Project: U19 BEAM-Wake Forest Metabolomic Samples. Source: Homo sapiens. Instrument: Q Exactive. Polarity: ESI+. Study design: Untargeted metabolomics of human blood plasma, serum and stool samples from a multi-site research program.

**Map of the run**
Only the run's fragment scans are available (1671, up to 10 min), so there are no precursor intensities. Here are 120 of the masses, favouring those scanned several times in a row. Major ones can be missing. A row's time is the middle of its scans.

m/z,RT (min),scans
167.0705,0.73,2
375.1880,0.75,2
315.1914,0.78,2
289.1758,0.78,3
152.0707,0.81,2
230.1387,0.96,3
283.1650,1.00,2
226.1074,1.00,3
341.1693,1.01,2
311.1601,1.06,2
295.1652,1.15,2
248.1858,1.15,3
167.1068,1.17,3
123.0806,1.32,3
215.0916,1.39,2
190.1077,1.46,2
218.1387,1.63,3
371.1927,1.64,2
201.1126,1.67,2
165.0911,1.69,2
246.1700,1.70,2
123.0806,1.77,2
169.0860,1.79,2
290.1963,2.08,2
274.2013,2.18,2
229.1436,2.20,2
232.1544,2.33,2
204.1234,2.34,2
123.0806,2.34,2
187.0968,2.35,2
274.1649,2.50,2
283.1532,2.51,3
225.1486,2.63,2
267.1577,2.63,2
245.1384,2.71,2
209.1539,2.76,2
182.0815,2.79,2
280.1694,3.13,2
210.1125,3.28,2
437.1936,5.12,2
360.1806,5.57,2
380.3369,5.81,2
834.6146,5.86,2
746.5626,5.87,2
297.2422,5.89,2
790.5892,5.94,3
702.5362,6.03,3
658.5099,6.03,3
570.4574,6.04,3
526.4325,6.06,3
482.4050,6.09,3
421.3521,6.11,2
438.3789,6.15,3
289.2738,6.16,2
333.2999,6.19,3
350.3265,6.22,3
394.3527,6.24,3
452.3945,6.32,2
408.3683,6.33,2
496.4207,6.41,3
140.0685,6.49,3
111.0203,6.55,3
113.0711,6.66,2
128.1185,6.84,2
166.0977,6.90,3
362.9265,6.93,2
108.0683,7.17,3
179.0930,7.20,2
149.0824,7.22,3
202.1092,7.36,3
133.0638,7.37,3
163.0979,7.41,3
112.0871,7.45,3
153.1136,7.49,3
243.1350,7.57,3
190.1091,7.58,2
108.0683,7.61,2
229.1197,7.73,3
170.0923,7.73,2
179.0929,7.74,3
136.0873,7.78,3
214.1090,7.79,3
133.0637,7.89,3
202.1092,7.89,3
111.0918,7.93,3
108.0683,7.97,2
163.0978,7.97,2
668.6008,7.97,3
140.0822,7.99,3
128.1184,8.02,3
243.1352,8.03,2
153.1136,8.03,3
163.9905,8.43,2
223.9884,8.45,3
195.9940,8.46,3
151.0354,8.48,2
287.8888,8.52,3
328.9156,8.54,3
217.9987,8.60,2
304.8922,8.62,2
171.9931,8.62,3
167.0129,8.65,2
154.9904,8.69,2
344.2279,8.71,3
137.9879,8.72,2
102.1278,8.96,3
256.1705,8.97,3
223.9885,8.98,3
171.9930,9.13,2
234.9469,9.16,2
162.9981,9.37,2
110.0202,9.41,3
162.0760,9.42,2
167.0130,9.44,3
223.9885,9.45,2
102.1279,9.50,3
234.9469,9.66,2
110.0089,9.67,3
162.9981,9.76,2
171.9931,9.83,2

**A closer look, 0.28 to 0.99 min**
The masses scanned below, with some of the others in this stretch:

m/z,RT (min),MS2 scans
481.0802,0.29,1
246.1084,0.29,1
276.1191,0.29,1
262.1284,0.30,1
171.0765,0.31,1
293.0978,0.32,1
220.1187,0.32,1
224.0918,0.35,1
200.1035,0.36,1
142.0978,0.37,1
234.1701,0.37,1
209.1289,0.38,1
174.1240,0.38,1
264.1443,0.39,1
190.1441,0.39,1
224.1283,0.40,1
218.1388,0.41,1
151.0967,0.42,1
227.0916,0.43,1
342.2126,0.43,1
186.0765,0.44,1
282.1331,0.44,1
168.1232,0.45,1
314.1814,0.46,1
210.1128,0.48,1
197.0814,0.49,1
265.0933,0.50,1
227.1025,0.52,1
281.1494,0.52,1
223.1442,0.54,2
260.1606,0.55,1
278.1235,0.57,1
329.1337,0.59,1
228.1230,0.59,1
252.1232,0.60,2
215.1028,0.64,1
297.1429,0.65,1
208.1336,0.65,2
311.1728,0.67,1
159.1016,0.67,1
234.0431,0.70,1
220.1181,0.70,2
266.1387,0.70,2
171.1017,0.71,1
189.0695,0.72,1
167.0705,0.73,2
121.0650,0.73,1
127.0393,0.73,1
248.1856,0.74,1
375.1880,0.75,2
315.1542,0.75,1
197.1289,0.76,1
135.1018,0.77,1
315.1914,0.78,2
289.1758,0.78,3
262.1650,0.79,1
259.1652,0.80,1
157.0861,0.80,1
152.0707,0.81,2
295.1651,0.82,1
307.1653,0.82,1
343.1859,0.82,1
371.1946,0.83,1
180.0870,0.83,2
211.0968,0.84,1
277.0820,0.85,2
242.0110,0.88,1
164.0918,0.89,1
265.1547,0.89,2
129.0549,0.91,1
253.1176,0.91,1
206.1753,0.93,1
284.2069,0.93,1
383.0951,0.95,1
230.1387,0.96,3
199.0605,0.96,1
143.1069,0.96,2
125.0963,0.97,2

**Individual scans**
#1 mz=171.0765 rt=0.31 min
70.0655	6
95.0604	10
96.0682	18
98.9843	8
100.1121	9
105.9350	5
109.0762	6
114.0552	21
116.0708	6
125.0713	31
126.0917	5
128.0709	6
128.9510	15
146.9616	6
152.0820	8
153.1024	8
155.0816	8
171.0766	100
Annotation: Tentatively 1-methyl-5-imidazolelactic acid, Cn1cncc1CC(O)C(=O)O (C7H10N2O3, [M+H]+). Estimated probability 0.61.
Ranked candidates for C7H10N2O3 [M+H]+:
  0.61 1-methyl-5-imidazolelactic acid, Cn1cncc1CC(O)C(=O)O
  0.39 none of these
Peak assignments:
  70.0655 = C4H8N+
  95.0604 = C5H7N2+ loss of C2H4O3
  109.0762 = C6H9N2+ loss of CH2O3
  114.0552 = C5H8NO2+ loss of C2H3NO
  116.0708 = C5H10NO2+ loss of C2HNO
  125.0713 = C6H9N2O+ loss of CH2O2
  128.0709 = C6H10NO2+ loss of HNCO
  171.0766 = precursor

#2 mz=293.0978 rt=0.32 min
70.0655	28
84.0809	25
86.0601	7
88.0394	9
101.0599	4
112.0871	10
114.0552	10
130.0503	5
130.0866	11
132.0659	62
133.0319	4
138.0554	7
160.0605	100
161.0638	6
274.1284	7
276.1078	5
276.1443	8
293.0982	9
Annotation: [M+H]+ of C10H16N2O8; a weak lead is EDTA, O=C(O)CN(CCN(CC(=O)O)CC(=O)O)CC(=O)O or something close to it. Estimated probability 0.51. Likely class: Carboxylic acids and derivatives.
Ranked candidates for C10H16N2O8 [M+H]+:
  0.33 EDTA, O=C(O)CN(CCN(CC(=O)O)CC(=O)O)CC(=O)O
  0.05 C=COON(CCN(CC(=O)O)CC(=O)O)OOC=C
  0.04 O=CC(O)N(CCN(CC(=O)O)CC(=O)O)CC(=O)O
  0.03 CC(=O)ON(CCN(CC(=O)O)CC(=O)O)CC(=O)O
  0.55 none of these
Peak assignments:
  70.0655 = C4H8N+
  84.0809 = C5H10N+
  86.0601 = C4H8NO+
  88.0394 = C3H6NO2+
  101.0599 = C5H9O2+
  114.0552 = C5H8NO2+
  130.0503 = C5H8NO3+
  130.0866 = C6H12NO2+
  132.0659 = C5H10NO3+
  138.0554 = C7H8NO2+
  160.0605 = C6H10NO4+
  293.0982 = precursor

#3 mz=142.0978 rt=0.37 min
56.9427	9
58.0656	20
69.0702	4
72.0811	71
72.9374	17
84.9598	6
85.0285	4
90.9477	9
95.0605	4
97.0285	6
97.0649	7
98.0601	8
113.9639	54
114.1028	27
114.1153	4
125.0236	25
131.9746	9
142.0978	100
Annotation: Tentative composition C6H12N3O+. A better scan would help confirm this.

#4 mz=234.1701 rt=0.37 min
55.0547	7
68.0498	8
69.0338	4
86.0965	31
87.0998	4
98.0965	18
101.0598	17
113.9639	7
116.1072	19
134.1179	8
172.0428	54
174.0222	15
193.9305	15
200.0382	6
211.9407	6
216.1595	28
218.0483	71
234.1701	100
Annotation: Tentative composition C11H24NO4+.

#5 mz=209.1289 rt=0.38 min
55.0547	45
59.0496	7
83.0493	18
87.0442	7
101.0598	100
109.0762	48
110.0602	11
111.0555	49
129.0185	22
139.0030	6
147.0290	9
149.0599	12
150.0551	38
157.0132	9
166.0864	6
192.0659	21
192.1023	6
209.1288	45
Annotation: Tentative composition C11H17N2O2+. Estimated probability 0.81.
Peak assignments:
  55.0547 = C4H7+
  59.0496 = C3H7O+
  83.0493 = C5H7O+
  87.0442 = C4H7O2+
  101.0598 = C5H9O2+
  109.0762 = C6H9N2+
  110.0602 = C6H8NO+ loss of C5H9NO
  111.0555 = C5H7N2O+ loss of C6H10O
  149.0599 = C9H9O2+ loss of C2H8N2
  150.0551 = C8H8NO2+ loss of C3H9N
  166.0864 = C9H12NO2+ loss of C2H5N
  192.1023 = C11H14NO2+ loss of NH3
  209.1288 = precursor

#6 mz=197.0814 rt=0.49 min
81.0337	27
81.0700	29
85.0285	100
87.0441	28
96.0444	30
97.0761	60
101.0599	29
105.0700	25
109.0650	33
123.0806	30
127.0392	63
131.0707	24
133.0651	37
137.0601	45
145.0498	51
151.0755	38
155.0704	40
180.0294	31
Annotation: Losses from the precursor: C2H2O to 155.0704, CH2O2 to 151.0755, C2H4O2 to 137.0601, CH2O2 + H2O to 133.0651. By mass alone: 155.0704 C8H11O3+, 151.0755 C9H11O2+, 145.0498 C6H9O4+, 137.0601 C8H9O2+, 131.0707 C6H11O3+, 127.0392 C6H7O3+, 123.0806 C8H11O+, 109.0650 C7H9O+, 105.0700 C8H9+, 101.0599 C5H9O2+, 87.0441 C4H7O2+, 85.0285 C4H5O2+, 81.0700 C6H9+, 81.0337 C5H5O+. No formula scored well. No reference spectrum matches.

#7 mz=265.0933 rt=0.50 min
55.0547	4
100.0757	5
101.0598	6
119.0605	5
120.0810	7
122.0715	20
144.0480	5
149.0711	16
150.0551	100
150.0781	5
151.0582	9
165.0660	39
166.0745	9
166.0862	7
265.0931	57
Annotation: Tentative composition C11H13N4O4+. Estimated probability 0.63.
Peak assignments:
  100.0757 = C5H10NO+
  101.0598 = C5H9O2+
  119.0605 = C7H7N2+
  120.0810 = C8H10N+
  122.0715 = C6H8N3+
  149.0711 = C8H9N2O+
  150.0551 = C8H8NO2+
  165.0660 = C8H9N2O2+
  166.0862 = C9H12NO2+ loss of C2HN3O2
  265.0931 = precursor

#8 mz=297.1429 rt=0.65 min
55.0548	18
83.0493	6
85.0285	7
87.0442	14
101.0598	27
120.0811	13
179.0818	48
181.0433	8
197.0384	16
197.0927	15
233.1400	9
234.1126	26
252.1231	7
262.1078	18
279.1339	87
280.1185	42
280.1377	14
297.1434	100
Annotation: By mass alone: 120.0811 C8H10N+, 101.0598 C5H9O2+, 87.0442 C4H7O2+, 85.0285 C4H5O2+, 83.0493 C5H7O+, 55.0548 C4H7+. No formula scored well. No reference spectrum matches.

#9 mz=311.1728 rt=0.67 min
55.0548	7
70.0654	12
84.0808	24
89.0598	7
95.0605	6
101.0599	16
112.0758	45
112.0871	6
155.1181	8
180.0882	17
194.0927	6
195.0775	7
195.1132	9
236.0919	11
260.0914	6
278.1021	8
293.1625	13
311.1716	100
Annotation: Losses from the precursor: H2O to 293.1625. By mass alone: 155.1181 C8H15N2O+, 112.0871 C5H10N3+, 112.0758 C6H10NO+, 101.0599 C5H9O2+, 95.0605 C5H7N2+, 89.0598 C4H9O2+, 84.0808 C5H10N+, 70.0654 C4H8N+, 55.0548 C4H7+. No formula scored well. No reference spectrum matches.

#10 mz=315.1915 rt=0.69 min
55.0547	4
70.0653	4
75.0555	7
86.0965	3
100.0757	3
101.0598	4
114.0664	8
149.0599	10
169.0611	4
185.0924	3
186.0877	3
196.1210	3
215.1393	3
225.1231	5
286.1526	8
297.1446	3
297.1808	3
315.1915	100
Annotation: Tentative composition C15H27N2O5+. Estimated probability 0.58.
Peak assignments:
  55.0547 = C4H7+
  70.0653 = C4H8N+
  75.0555 = C2H7N2O+
  86.0965 = C5H12N+
  100.0757 = C5H10NO+
  101.0598 = C5H9O2+
  149.0599 = C9H9O2+
  169.0611 = C7H9N2O3+
  185.0924 = C8H13N2O3+
  196.1210 = C10H16N2O2+•
  215.1393 = C10H19N2O3+
  225.1231 = C11H17N2O3+ loss of C4H10O2
  286.1526 = C13H22N2O5+•
  297.1808 = C15H25N2O4+ loss of H2O
  315.1915 = precursor

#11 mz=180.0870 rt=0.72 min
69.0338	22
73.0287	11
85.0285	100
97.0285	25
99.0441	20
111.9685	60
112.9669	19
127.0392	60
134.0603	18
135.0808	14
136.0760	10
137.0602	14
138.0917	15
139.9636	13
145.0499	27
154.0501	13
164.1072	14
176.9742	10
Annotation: Ion C6H14NO5+, likely [M+NH4]+ of C6H10O5; structure open. Estimated probability 0.80.
Ranked candidates for C6H10O5 [M+NH4]+:
  0.13 1,6-anhydro-b-glucose, OC1C2COC(O2)C(O)C1O
  0.05 3,6-anhydro-galactose, OC1OC2COC(C1O)C2O
  0.04 3-Deoxyglucosone, O=CC(=O)CC(O)C(O)CO
  0.04 2,5-Anhydro-mannose, O=CC1OC(CO)C(O)C1O
  0.03 O=CC(O)C(O)C1OC1CO
  0.71 none of these
Peak assignments:
  69.0338 = C4H5O+
  73.0287 = C3H5O2+
  85.0285 = C4H5O2+
  97.0285 = C5H5O2+
  99.0441 = C5H7O2+
  127.0392 = C6H7O3+ loss of 2 H2O + NH3
  145.0499 = C6H9O4+ loss of H2O + NH3

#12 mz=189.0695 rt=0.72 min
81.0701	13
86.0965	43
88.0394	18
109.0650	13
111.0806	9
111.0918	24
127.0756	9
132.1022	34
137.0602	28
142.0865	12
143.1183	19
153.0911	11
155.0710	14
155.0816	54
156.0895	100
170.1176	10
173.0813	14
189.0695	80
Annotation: Losses from the precursor: H2S to 155.0816. By mass alone: 155.0816 C7H11N2O2+, 153.0911 C9H13O2+, 142.0865 C7H12NO2+, 127.0756 C7H11O2+, 111.0918 C6H11N2+, 111.0806 C7H11O+, 109.0650 C7H9O+, 88.0394 C3H6NO2+, 86.0965 C5H12N+, 81.0701 C6H9+. Tentative formulas, best first: C7H13N2O2S+, score 0.15. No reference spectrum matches.

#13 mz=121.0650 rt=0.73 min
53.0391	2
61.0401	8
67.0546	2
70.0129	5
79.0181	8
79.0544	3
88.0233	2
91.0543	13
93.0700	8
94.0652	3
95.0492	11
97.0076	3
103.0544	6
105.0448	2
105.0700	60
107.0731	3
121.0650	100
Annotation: The ion is C8H9O+.

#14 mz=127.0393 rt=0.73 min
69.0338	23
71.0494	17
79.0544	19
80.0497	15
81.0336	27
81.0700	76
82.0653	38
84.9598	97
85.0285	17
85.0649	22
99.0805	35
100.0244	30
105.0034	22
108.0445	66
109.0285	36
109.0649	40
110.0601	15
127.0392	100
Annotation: Tentative composition C6H7O3+. Some main peaks are unassigned, so the spectrum may be mixed.

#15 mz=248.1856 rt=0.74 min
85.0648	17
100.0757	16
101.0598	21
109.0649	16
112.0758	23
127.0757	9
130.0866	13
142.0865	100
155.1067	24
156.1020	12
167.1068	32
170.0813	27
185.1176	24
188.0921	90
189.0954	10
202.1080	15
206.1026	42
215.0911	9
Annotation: The ion is C12H26NO4+. A better scan would help confirm this. Some main peaks are unassigned, so the spectrum may be mixed.

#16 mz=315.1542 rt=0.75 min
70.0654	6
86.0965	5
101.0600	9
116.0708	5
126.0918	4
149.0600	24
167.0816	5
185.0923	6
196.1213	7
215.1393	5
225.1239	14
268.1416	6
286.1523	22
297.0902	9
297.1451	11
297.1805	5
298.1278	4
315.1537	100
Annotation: Tentative composition C14H23N2O6+. A better scan would help confirm this. Estimated probability 0.69.
Peak assignments:
  70.0654 = C4H8N+
  86.0965 = C5H12N+
  101.0600 = C5H9O2+
  116.0708 = C5H10NO2+
  126.0918 = C7H12NO+
  149.0600 = C9H9O2+
  167.0816 = C8H11N2O2+
  185.0923 = C8H13N2O3+
  196.1213 = C10H16N2O2+•
  215.1393 = C10H19N2O3+
  225.1239 = C11H17N2O3+ loss of C3H6O3
  268.1416 = C13H20N2O4+•
  286.1523 = C13H22N2O5+•
  297.1451 = C14H21N2O5+ loss of H2O
  315.1537 = precursor

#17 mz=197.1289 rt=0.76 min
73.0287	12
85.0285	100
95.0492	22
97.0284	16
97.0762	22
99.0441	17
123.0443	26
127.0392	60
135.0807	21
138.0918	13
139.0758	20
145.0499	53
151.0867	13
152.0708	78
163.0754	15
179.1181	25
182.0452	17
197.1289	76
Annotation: Losses from the precursor: H2O to 179.1181, C2H7N to 152.0708, C2H6O to 151.0867. By mass alone: 152.0708 C8H10NO2+, 151.0867 C8H11N2O+, 139.0758 C8H11O2+, 138.0918 C8H12NO+, 135.0807 C9H11O+, 123.0443 C7H7O2+, 99.0441 C5H7O2+, 97.0762 C5H9N2+, 97.0284 C5H5O2+, 95.0492 C6H7O+, 85.0285 C4H5O2+, 73.0287 C3H5O2+. No formula scored well. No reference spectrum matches.

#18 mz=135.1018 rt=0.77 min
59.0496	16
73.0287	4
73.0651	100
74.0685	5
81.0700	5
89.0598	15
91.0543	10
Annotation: [M+H]+ of C6H14O3; a weak lead is 2-(2-Ethoxyethoxy)ethanol, CCOCCOCCO or something close to it. Estimated probability 0.52. Likely class: Organooxygen compounds.
Ranked candidates for C6H14O3 [M+H]+:
  0.46 2-(2-Ethoxyethoxy)ethanol, CCOCCOCCO
  0.54 none of these
Peak assignments:
  59.0496 = C3H7O+ loss of C3H8O2
  73.0651 = C4H9O+ loss of C2H6O2
  81.0700 = C6H9+ loss of 3 H2O
  89.0598 = C4H9O2+ loss of C2H6O

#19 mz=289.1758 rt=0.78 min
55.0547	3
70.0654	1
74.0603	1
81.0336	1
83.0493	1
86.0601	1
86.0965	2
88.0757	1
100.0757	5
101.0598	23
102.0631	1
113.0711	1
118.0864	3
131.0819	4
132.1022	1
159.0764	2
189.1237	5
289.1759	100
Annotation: The ion is C13H25N2O5+. Estimated probability 1.00.
Peak assignments:
  55.0547 = C4H7+
  70.0654 = C4H8N+
  74.0603 = C3H8NO+
  81.0336 = C5H5O+
  83.0493 = C5H7O+
  86.0601 = C4H8NO+
  86.0965 = C5H12N+
  88.0757 = C4H10NO+
  100.0757 = C5H10NO+
  101.0598 = C5H9O2+
  113.0711 = C5H9N2O+
  118.0864 = C5H12NO2+
  131.0819 = C5H11N2O2+
  132.1022 = C6H14NO2+
  159.0764 = C6H11N2O3+
  189.1237 = C8H17N2O3+
  289.1759 = precursor

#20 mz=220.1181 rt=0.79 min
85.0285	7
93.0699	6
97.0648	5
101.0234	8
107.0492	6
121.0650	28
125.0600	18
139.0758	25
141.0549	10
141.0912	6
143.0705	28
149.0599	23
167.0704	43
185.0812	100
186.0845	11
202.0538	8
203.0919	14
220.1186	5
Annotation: The ion is C9H18NO5+. Estimated probability 1.00.
Peak assignments:
  85.0285 = C4H5O2+
  93.0699 = C7H9+
  97.0648 = C6H9O+
  101.0234 = C4H5O3+
  107.0492 = C7H7O+
  121.0650 = C8H9O+
  125.0600 = C7H9O2+
  139.0758 = C8H11O2+
  141.0549 = C7H9O3+
  141.0912 = C8H13O2+ loss of CH5NO3
  143.0705 = C7H11O3+ loss of C2H7NO2
  149.0599 = C9H9O2+
  167.0704 = C9H11O3+ loss of 2 H2O + NH3
  185.0812 = C9H13O4+ loss of H2O + NH3
  203.0919 = C9H15O5+ loss of NH3
  220.1186 = precursor

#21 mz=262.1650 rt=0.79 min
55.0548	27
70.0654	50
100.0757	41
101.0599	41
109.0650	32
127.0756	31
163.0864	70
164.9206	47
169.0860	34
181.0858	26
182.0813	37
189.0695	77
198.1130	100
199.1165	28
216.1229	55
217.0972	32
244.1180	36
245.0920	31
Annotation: The ion is C12H24NO5+. A better scan would help confirm this. Estimated probability 0.93.
Peak assignments:
  55.0548 = C4H7+
  101.0599 = C5H9O2+
  109.0650 = C7H9O+
  127.0756 = C7H11O2+
  169.0860 = C9H13O3+
  181.0858 = C10H13O3+
  182.0813 = C9H12NO3+
  198.1130 = C10H16NO3+
  216.1229 = C10H18NO4+ loss of C2H6O

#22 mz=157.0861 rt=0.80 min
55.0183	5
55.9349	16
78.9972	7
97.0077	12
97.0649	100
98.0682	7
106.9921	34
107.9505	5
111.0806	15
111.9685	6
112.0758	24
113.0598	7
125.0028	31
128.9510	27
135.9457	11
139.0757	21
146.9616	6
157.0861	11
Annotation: Ion C8H13O3+, likely [M+H]+ of C8H12O3; structure open. Some main peaks are unassigned, so the spectrum may be mixed.

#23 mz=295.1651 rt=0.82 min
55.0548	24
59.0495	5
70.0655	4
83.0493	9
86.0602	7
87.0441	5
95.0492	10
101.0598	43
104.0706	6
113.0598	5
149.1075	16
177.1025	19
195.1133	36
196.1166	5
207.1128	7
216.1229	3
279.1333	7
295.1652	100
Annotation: The ion is C15H23N2O4+. Estimated probability 0.95.
Peak assignments:
  55.0548 = C4H7+
  59.0495 = C3H7O+
  70.0655 = C4H8N+
  83.0493 = C5H7O+
  86.0602 = C4H8NO+
  87.0441 = C4H7O2+
  95.0492 = C6H7O+
  101.0598 = C5H9O2+
  104.0706 = C4H10NO2+
  113.0598 = C6H9O2+
  149.1075 = C9H13N2+
  177.1025 = C10H13N2O+
  195.1133 = C10H15N2O2+
  207.1128 = C11H15N2O2+ loss of C4H8O2
  216.1229 = C10H18NO4+ loss of C5H5N
  279.1333 = C14H19N2O4+ loss of CH4
  295.1652 = precursor

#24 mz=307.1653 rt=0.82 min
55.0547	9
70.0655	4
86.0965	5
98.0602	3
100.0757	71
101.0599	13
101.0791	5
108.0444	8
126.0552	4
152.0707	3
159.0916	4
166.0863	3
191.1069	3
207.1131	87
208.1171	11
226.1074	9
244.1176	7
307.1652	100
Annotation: Tentative composition C16H23N2O4+. Another ion of the same compound would help confirm this. Estimated probability 0.79.
Peak assignments:
  55.0547 = C4H7+
  70.0655 = C4H8N+
  86.0965 = C5H12N+
  100.0757 = C5H10NO+
  101.0599 = C5H9O2+
  108.0444 = C6H6NO+
  126.0552 = C6H8NO2+
  159.0916 = C10H11N2+
  207.1131 = C11H15N2O2+
  226.1074 = C11H16NO4+ loss of C5H7N
  307.1652 = precursor

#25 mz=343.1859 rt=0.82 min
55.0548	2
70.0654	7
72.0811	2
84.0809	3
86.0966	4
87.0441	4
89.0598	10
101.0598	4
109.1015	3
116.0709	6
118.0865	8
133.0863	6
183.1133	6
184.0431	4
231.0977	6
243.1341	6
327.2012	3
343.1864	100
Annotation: Tentative formulas, best first: C16H27N2O6+, score 0.88. If right, neutral C16H26N2O6, [M+H]+. Under C16H27N2O6+: peaks explained: 243.1341 C11H19N2O4+, 231.0977 C9H15N2O5+, 183.1133 C9H15N2O2+, 133.0863 C6H13O3+, 118.0865 C5H12NO2+, 116.0709 C5H10NO2+, 109.1015 C8H13+, 101.0598 C5H9O2+, 89.0598 C4H9O2+, 87.0441 C4H7O2+, 86.0966 C5H12N+, 84.0809 C5H10N+, 72.0811 C4H10N+, 70.0654 C4H8N+, 55.0548 C4H7+. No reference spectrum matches.

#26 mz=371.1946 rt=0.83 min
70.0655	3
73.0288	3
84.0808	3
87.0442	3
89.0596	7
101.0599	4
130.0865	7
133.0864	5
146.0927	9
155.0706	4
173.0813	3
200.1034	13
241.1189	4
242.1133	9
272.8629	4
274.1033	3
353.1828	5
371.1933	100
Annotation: By mass alone: 173.0813 C8H13O4+, 155.0706 C8H11O3+, 146.0927 C5H12N3O2+, 133.0864 C6H13O3+, 130.0865 C6H12NO2+, 101.0599 C5H9O2+, 89.0596 C4H9O2+, 87.0442 C4H7O2+, 84.0808 C5H10N+, 73.0288 C3H5O2+, 70.0655 C4H8N+. No formula scored well. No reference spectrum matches.

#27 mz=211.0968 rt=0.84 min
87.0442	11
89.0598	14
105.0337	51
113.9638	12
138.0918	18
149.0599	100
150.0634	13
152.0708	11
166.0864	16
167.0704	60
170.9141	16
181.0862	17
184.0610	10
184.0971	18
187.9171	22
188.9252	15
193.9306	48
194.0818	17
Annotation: Ion C11H15O4+, likely [M+H]+ of C11H14O4; structure open. Estimated probability 0.76.
Peak assignments:
  87.0442 = C4H7O2+
  89.0598 = C4H9O2+
  105.0337 = C7H5O+
  149.0599 = C9H9O2+ loss of C2H6O2
  167.0704 = C9H11O3+ loss of C2H4O
  181.0862 = C10H13O3+ loss of CH2O

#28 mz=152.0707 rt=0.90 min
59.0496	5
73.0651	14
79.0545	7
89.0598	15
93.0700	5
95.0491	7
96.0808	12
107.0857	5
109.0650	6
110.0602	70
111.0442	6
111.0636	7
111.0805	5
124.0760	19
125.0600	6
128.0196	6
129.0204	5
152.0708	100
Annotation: The ion is C8H10NO2+. Estimated probability 1.00.
Peak assignments:
  59.0496 = C3H7O+ loss of C5H3NO
  79.0545 = C6H7+ loss of C2H3NO2
  93.0700 = C7H9+ loss of CHNO2
  95.0491 = C6H7O+ loss of C2H3NO
  96.0808 = C6H10N+ loss of C2O2
  109.0650 = C7H9O+ loss of HNCO
  110.0602 = C6H8NO+ loss of C2H2O
  111.0442 = C6H7O2+ loss of C2H3N
  124.0760 = C7H10NO+ loss of CO
  125.0600 = C7H9O2+ loss of HCN
  152.0708 = precursor

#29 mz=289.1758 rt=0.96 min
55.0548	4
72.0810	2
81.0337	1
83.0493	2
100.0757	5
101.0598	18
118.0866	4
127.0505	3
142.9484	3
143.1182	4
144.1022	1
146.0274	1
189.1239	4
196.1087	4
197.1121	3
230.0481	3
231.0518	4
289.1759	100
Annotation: Tentative composition C13H25N2O5+. Estimated probability 0.77.
Peak assignments:
  55.0548 = C4H7+
  72.0810 = C4H10N+
  81.0337 = C5H5O+
  83.0493 = C5H7O+
  100.0757 = C5H10NO+
  101.0598 = C5H9O2+
  118.0866 = C5H12NO2+
  127.0505 = C5H7N2O2+
  143.1182 = C7H15N2O+
  144.1022 = C7H14NO2+
  189.1239 = C8H17N2O3+
  196.1087 = C11H16O3+•
  289.1759 = precursor

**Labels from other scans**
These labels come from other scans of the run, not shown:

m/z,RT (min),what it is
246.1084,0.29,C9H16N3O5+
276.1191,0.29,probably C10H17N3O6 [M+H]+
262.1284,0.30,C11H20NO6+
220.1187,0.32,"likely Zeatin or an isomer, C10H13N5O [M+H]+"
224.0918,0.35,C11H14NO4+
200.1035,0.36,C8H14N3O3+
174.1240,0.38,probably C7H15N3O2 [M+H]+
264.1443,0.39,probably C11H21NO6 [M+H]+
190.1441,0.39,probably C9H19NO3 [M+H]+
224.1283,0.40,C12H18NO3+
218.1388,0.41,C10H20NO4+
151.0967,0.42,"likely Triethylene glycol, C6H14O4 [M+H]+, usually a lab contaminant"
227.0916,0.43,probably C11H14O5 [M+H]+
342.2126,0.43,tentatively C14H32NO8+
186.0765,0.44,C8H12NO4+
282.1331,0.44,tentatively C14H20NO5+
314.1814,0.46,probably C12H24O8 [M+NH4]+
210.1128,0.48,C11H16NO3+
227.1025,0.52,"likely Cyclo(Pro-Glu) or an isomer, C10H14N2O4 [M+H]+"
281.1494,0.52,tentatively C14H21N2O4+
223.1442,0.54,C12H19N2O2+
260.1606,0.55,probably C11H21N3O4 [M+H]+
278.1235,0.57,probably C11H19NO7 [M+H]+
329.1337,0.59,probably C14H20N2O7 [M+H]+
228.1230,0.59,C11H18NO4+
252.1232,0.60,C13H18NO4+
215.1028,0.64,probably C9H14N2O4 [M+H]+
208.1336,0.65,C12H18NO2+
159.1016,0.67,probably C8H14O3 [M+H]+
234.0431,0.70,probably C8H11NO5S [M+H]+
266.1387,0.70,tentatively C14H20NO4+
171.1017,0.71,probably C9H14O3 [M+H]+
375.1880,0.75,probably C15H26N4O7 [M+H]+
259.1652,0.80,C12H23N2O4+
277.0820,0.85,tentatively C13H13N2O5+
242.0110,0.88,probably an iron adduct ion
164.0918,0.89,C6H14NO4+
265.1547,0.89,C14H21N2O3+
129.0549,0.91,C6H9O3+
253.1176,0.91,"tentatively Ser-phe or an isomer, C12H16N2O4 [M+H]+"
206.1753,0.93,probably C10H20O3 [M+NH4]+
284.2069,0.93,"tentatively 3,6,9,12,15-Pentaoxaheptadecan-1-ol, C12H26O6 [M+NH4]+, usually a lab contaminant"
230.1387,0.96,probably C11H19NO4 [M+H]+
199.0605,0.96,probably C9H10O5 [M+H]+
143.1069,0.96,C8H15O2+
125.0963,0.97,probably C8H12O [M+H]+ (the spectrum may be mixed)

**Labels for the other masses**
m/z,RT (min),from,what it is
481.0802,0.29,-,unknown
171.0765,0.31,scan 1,"tentatively 1-methyl-5-imidazolelactic acid, C7H10N2O3 [M+H]+"
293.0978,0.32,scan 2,"tentatively EDTA or an isomer, C10H16N2O8 [M+H]+, usually a lab contaminant"
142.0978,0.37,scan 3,tentatively C6H12N3O+
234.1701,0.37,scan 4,tentatively C11H24NO4+
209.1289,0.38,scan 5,tentatively C11H17N2O2+
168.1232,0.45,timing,"probably [M+NH4]+ of the molecule that gives 151.0967 (likely Triethylene glycol), usually a lab contaminant"
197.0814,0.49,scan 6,unknown
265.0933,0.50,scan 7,tentatively C11H13N4O4+
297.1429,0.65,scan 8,unknown
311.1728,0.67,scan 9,unknown
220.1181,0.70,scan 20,C9H18NO5+
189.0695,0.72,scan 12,unknown
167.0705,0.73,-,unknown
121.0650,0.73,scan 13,probably C8H9O+
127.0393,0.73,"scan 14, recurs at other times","tentatively C6H7O3+ (the spectrum may be mixed) (perhaps background, or a peak's tail)"
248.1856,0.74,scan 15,probably C12H26NO4+ (the spectrum may be mixed)
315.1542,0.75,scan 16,tentatively C14H23N2O6+
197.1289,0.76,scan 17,unknown
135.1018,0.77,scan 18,"tentatively 2-(2-Ethoxyethoxy)ethanol or an isomer, C6H14O3 [M+H]+, usually a lab contaminant"
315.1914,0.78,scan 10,tentatively C15H27N2O5+
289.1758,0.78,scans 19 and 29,C13H25N2O5+
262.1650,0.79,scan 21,probably C12H24NO5+
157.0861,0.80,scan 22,probably C8H12O3 [M+H]+ (the spectrum may be mixed)
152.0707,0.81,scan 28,C8H10NO2+
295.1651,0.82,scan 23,C15H23N2O4+
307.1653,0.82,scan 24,tentatively C16H23N2O4+
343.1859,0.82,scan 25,unknown
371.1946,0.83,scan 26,unknown
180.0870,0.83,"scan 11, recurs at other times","probably C6H10O5 [M+NH4]+ (perhaps background, or a peak's tail)"
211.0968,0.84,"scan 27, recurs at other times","probably C11H14O4 [M+H]+ (perhaps background, or a peak's tail)"
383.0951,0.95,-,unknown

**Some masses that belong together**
- At 0.42 min, 2 masses probably come from one molecule, likely Triethylene glycol (C6H14O4), usually a lab contaminant: 151.0967 [M+H]+ and 168.1232 [M+NH4]+.